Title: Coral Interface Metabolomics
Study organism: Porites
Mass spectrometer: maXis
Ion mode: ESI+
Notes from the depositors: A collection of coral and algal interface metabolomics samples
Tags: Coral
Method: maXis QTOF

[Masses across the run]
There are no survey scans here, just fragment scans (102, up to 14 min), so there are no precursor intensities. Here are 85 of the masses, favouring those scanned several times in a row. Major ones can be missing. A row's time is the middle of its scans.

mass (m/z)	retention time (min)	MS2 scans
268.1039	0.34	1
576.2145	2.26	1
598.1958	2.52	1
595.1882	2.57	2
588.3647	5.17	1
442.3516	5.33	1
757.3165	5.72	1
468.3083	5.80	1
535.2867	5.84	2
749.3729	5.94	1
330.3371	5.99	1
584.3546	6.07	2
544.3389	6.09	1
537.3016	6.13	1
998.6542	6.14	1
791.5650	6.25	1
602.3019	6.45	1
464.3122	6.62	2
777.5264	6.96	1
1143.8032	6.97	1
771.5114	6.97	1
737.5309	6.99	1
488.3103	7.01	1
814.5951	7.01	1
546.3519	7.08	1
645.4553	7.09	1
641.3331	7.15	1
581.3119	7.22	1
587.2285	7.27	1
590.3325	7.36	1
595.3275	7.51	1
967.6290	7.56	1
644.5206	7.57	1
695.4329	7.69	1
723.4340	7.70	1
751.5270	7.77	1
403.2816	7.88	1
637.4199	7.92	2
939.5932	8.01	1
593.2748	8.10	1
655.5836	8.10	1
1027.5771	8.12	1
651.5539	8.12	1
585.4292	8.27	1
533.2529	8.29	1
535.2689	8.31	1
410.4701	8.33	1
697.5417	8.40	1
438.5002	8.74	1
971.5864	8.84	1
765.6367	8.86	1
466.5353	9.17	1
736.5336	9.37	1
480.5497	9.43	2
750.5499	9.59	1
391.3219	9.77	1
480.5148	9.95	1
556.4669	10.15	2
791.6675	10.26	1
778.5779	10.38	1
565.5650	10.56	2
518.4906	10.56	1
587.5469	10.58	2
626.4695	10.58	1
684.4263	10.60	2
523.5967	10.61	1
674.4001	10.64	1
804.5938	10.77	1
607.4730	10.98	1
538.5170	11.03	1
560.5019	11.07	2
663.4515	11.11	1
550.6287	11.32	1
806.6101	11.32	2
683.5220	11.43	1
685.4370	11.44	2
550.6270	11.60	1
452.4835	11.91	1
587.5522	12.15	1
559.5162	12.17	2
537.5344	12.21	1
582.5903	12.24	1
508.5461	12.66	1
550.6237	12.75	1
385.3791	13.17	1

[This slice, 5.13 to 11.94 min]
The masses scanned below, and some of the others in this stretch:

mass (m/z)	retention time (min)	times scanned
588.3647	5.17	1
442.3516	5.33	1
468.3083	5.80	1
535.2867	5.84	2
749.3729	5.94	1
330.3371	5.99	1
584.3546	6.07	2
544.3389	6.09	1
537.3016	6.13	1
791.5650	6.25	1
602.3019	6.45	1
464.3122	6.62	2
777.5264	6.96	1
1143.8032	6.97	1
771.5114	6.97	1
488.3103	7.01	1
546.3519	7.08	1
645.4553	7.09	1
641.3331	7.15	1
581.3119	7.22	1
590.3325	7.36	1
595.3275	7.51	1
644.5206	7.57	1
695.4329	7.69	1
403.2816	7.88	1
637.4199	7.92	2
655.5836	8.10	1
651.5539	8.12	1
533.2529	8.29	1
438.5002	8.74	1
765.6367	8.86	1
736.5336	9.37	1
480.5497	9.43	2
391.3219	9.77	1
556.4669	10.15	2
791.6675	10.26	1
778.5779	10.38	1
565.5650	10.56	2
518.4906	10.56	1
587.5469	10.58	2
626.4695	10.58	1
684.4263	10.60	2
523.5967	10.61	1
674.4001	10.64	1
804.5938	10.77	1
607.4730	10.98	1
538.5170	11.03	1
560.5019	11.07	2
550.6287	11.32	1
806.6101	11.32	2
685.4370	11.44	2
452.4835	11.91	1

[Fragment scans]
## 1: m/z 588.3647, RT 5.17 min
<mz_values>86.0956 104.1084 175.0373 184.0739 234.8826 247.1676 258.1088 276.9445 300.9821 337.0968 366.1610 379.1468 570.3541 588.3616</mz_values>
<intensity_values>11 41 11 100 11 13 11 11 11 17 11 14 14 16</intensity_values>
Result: Likely formula C30H54NO8P ([M+H]+, ion C30H55NO8P+).

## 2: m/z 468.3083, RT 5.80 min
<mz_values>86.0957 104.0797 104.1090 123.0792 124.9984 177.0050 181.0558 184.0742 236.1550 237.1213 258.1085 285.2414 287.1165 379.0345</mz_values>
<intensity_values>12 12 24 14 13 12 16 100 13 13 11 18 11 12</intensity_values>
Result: Composition C22H47NO7P+; not identified further.
Fragment ions: 285.2414 = C17H33O3+ | 236.1550 = C18H20+• | 184.0742 = C5H15NO4P+ | 86.0957 = C5H12N+

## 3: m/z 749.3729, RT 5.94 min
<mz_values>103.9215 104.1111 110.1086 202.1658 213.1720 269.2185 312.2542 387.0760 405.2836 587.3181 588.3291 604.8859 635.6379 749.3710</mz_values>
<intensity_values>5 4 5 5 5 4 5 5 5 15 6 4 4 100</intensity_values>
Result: Precursor loses C6H10O5 to 587.3181. Formula: undetermined. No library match.

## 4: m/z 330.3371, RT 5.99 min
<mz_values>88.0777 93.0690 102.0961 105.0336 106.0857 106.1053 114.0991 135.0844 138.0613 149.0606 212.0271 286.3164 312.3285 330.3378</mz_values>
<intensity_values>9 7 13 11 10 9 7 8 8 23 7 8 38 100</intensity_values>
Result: Tentative composition C20H44NO2+.

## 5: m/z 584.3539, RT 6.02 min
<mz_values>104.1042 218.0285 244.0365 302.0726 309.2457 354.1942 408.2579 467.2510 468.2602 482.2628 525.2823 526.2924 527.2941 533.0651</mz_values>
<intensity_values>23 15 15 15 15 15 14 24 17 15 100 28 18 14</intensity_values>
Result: Precursor loses C3H9N to 525.2823. Formula: undetermined. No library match.

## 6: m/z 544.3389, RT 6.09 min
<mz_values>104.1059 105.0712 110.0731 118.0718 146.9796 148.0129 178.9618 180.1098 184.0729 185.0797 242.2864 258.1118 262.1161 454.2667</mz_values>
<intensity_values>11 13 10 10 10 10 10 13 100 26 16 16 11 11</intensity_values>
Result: Likely formula C28H50NO7P ([M+H]+, ion C28H51NO7P+). Class: Glycerophospholipids. This scan alone may not settle the call.
Fragment ions: 258.1118 = C15H16NO3+ | 184.0729 = C5H15NO4P+ | 178.9618 = C3H2NO6P+•

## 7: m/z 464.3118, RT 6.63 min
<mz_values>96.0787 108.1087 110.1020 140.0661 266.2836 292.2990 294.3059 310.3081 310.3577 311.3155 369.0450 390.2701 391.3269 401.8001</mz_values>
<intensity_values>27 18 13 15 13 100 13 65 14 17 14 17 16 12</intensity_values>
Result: Composition C23H47NO6P+; not identified further.

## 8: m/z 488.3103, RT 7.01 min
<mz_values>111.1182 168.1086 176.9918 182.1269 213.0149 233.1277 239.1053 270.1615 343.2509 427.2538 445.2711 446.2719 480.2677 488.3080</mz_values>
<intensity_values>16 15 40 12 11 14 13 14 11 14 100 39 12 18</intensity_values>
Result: Tentative composition C23H48NNaO6P+.
Fragment ions: 488.3080 = precursor | 445.2711 = C21H43NaO6P+ | 233.1277 = C9H23NaO3P+ | 176.9918 = C3H7NaO5P+

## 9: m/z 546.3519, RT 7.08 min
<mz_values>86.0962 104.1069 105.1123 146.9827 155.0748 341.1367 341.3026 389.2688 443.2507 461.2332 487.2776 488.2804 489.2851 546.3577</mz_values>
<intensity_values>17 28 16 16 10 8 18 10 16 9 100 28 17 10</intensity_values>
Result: A weak lead: LPC 18:0, C26H54NO7P, [M+Na]+.
Fragment ions: 546.3577 = precursor | 487.2776 = C23H45NaO7P+ | 389.2688 = C24H37O4+ | 146.9827 = C2H5NaO4P+ | 104.1069 = C5H14NO+ | 86.0962 = C5H12N+

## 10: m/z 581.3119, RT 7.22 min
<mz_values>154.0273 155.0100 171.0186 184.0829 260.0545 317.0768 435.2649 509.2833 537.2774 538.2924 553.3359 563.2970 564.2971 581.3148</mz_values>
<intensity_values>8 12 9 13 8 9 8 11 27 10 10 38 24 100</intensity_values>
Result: Formula: undetermined. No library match.

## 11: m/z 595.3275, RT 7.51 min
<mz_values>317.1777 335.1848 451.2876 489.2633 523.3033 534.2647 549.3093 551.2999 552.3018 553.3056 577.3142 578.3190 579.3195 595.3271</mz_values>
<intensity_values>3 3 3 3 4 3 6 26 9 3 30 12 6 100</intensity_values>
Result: Tentative composition C36H43N4O4+.

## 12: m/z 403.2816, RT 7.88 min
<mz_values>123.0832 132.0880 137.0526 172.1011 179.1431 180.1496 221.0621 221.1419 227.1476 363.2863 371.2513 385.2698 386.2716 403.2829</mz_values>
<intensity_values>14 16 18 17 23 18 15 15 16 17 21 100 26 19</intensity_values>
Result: Tentative composition C23H40NaO4+. This scan alone may not settle the call. Some main peaks are unassigned, so the spectrum may be mixed.

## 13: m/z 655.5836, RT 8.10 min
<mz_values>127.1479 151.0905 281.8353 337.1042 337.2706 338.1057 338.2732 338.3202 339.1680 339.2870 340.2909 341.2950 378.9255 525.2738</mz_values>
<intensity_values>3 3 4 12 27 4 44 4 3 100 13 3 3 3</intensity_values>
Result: Composition C38H80NaO6+; not identified further.
Fragment ions: 339.2870 = C19H40NaO3+

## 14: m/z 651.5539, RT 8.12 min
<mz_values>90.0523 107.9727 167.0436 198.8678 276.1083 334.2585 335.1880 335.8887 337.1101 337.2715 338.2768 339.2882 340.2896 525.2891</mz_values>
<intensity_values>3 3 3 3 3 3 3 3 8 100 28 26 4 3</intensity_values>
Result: Composition C38H76NaO6+; not identified further. Class: Fatty Acyls.
Fragment ions: 337.2715 = C19H38NaO3+

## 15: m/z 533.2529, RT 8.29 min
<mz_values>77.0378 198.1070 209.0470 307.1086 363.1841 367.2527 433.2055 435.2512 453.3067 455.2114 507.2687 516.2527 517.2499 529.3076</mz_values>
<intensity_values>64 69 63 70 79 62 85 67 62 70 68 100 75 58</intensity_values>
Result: Tentative composition C33H33N4O3+. This scan alone may not settle the call.

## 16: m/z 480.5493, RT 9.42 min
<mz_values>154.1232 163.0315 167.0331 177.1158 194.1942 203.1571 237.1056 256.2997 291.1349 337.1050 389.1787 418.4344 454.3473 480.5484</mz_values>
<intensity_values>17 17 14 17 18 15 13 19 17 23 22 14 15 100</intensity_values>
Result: Tentative composition C33H70N+. Some main peaks are unassigned, so the spectrum may be mixed.

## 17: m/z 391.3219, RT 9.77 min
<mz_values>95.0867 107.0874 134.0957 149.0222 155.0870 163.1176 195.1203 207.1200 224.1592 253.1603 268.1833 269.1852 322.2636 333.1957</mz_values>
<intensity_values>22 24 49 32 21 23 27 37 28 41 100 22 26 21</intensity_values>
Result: Low-mass fragments fit 134.0957 C9H12N+. Formula: undetermined. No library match.

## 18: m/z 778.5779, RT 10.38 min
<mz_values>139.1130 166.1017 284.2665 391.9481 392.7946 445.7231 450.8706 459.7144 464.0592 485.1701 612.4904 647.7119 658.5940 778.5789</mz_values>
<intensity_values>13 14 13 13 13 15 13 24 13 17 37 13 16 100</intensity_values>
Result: Tentative composition C43H81NNaO9+. This ion alone may not settle the call.

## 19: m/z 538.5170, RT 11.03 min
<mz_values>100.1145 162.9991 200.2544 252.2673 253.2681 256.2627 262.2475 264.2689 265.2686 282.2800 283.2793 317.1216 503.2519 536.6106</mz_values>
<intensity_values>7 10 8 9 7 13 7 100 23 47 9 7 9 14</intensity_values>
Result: Fragments are those of a ceramide. Mass fits Cer 18:1;O2/16:0, C34H67NO3, as [M+H]+.
Fragment ions: 282.2800 = C18H36NO+ | 264.2689 = C18H34N+ | 256.2627 = C16H34NO+ | 252.2673 = C17H34N+

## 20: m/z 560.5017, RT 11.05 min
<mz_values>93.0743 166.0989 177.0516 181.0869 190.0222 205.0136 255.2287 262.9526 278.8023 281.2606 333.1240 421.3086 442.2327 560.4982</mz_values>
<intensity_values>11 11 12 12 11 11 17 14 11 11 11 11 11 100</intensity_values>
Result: Composition C34H67NNaO3+; not identified further. This ion alone may not settle the call.

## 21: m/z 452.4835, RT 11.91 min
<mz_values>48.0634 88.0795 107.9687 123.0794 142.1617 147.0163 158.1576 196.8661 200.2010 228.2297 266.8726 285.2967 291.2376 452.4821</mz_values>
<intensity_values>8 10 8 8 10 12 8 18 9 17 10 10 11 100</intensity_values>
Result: Tentative composition C30H62NO+. This scan alone may not settle the call.

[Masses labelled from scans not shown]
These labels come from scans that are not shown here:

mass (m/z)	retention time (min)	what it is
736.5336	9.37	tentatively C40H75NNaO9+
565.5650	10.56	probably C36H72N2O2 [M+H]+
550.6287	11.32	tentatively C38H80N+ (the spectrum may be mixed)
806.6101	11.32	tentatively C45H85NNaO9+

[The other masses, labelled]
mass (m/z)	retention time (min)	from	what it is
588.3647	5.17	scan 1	probably C30H54NO8P [M+H]+
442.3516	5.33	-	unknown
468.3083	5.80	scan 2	C22H47NO7P+
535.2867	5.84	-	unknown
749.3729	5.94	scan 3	unknown
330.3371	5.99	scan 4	tentatively C20H44NO2+
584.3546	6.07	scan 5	unknown
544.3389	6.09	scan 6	probably C28H50NO7P [M+H]+
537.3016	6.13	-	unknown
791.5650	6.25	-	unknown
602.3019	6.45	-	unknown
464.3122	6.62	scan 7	probably C23H47NO6P+
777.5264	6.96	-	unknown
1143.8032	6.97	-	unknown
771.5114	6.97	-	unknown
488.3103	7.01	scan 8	tentatively C23H48NNaO6P+
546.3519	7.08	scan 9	tentatively LPC 18:0, C26H54NO7P [M+Na]+
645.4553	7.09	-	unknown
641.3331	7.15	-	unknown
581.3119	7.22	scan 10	unknown
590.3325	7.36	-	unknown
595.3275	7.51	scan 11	tentatively C36H43N4O4+
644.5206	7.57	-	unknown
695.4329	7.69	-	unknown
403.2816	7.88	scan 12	tentatively C23H40NaO4+ (the spectrum may be mixed)
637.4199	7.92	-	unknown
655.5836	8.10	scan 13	C38H80NaO6+
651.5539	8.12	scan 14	C38H76NaO6+
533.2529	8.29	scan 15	tentatively C33H33N4O3+
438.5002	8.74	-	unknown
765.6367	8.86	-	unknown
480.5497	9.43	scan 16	tentatively C33H70N+ (the spectrum may be mixed)
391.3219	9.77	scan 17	unknown
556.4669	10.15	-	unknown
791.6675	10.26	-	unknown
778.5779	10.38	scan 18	tentatively C43H81NNaO9+
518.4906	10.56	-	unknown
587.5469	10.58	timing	probably [M+Na]+ of the molecule that gives 565.5650 (C36H72N2O2)
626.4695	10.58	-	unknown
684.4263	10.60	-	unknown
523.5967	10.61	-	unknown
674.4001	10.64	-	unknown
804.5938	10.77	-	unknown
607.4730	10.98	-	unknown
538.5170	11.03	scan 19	Cer 18:1;O2/16:0, C34H67NO3 [M+H]+
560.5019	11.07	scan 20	probably C34H67NNaO3+
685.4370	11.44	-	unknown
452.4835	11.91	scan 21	tentatively C30H62NO+

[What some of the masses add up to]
- At 10.56 min, 2 masses probably come from one molecule, C36H72N2O2: 565.5650 [M+H]+ and 587.5469 [M+Na]+.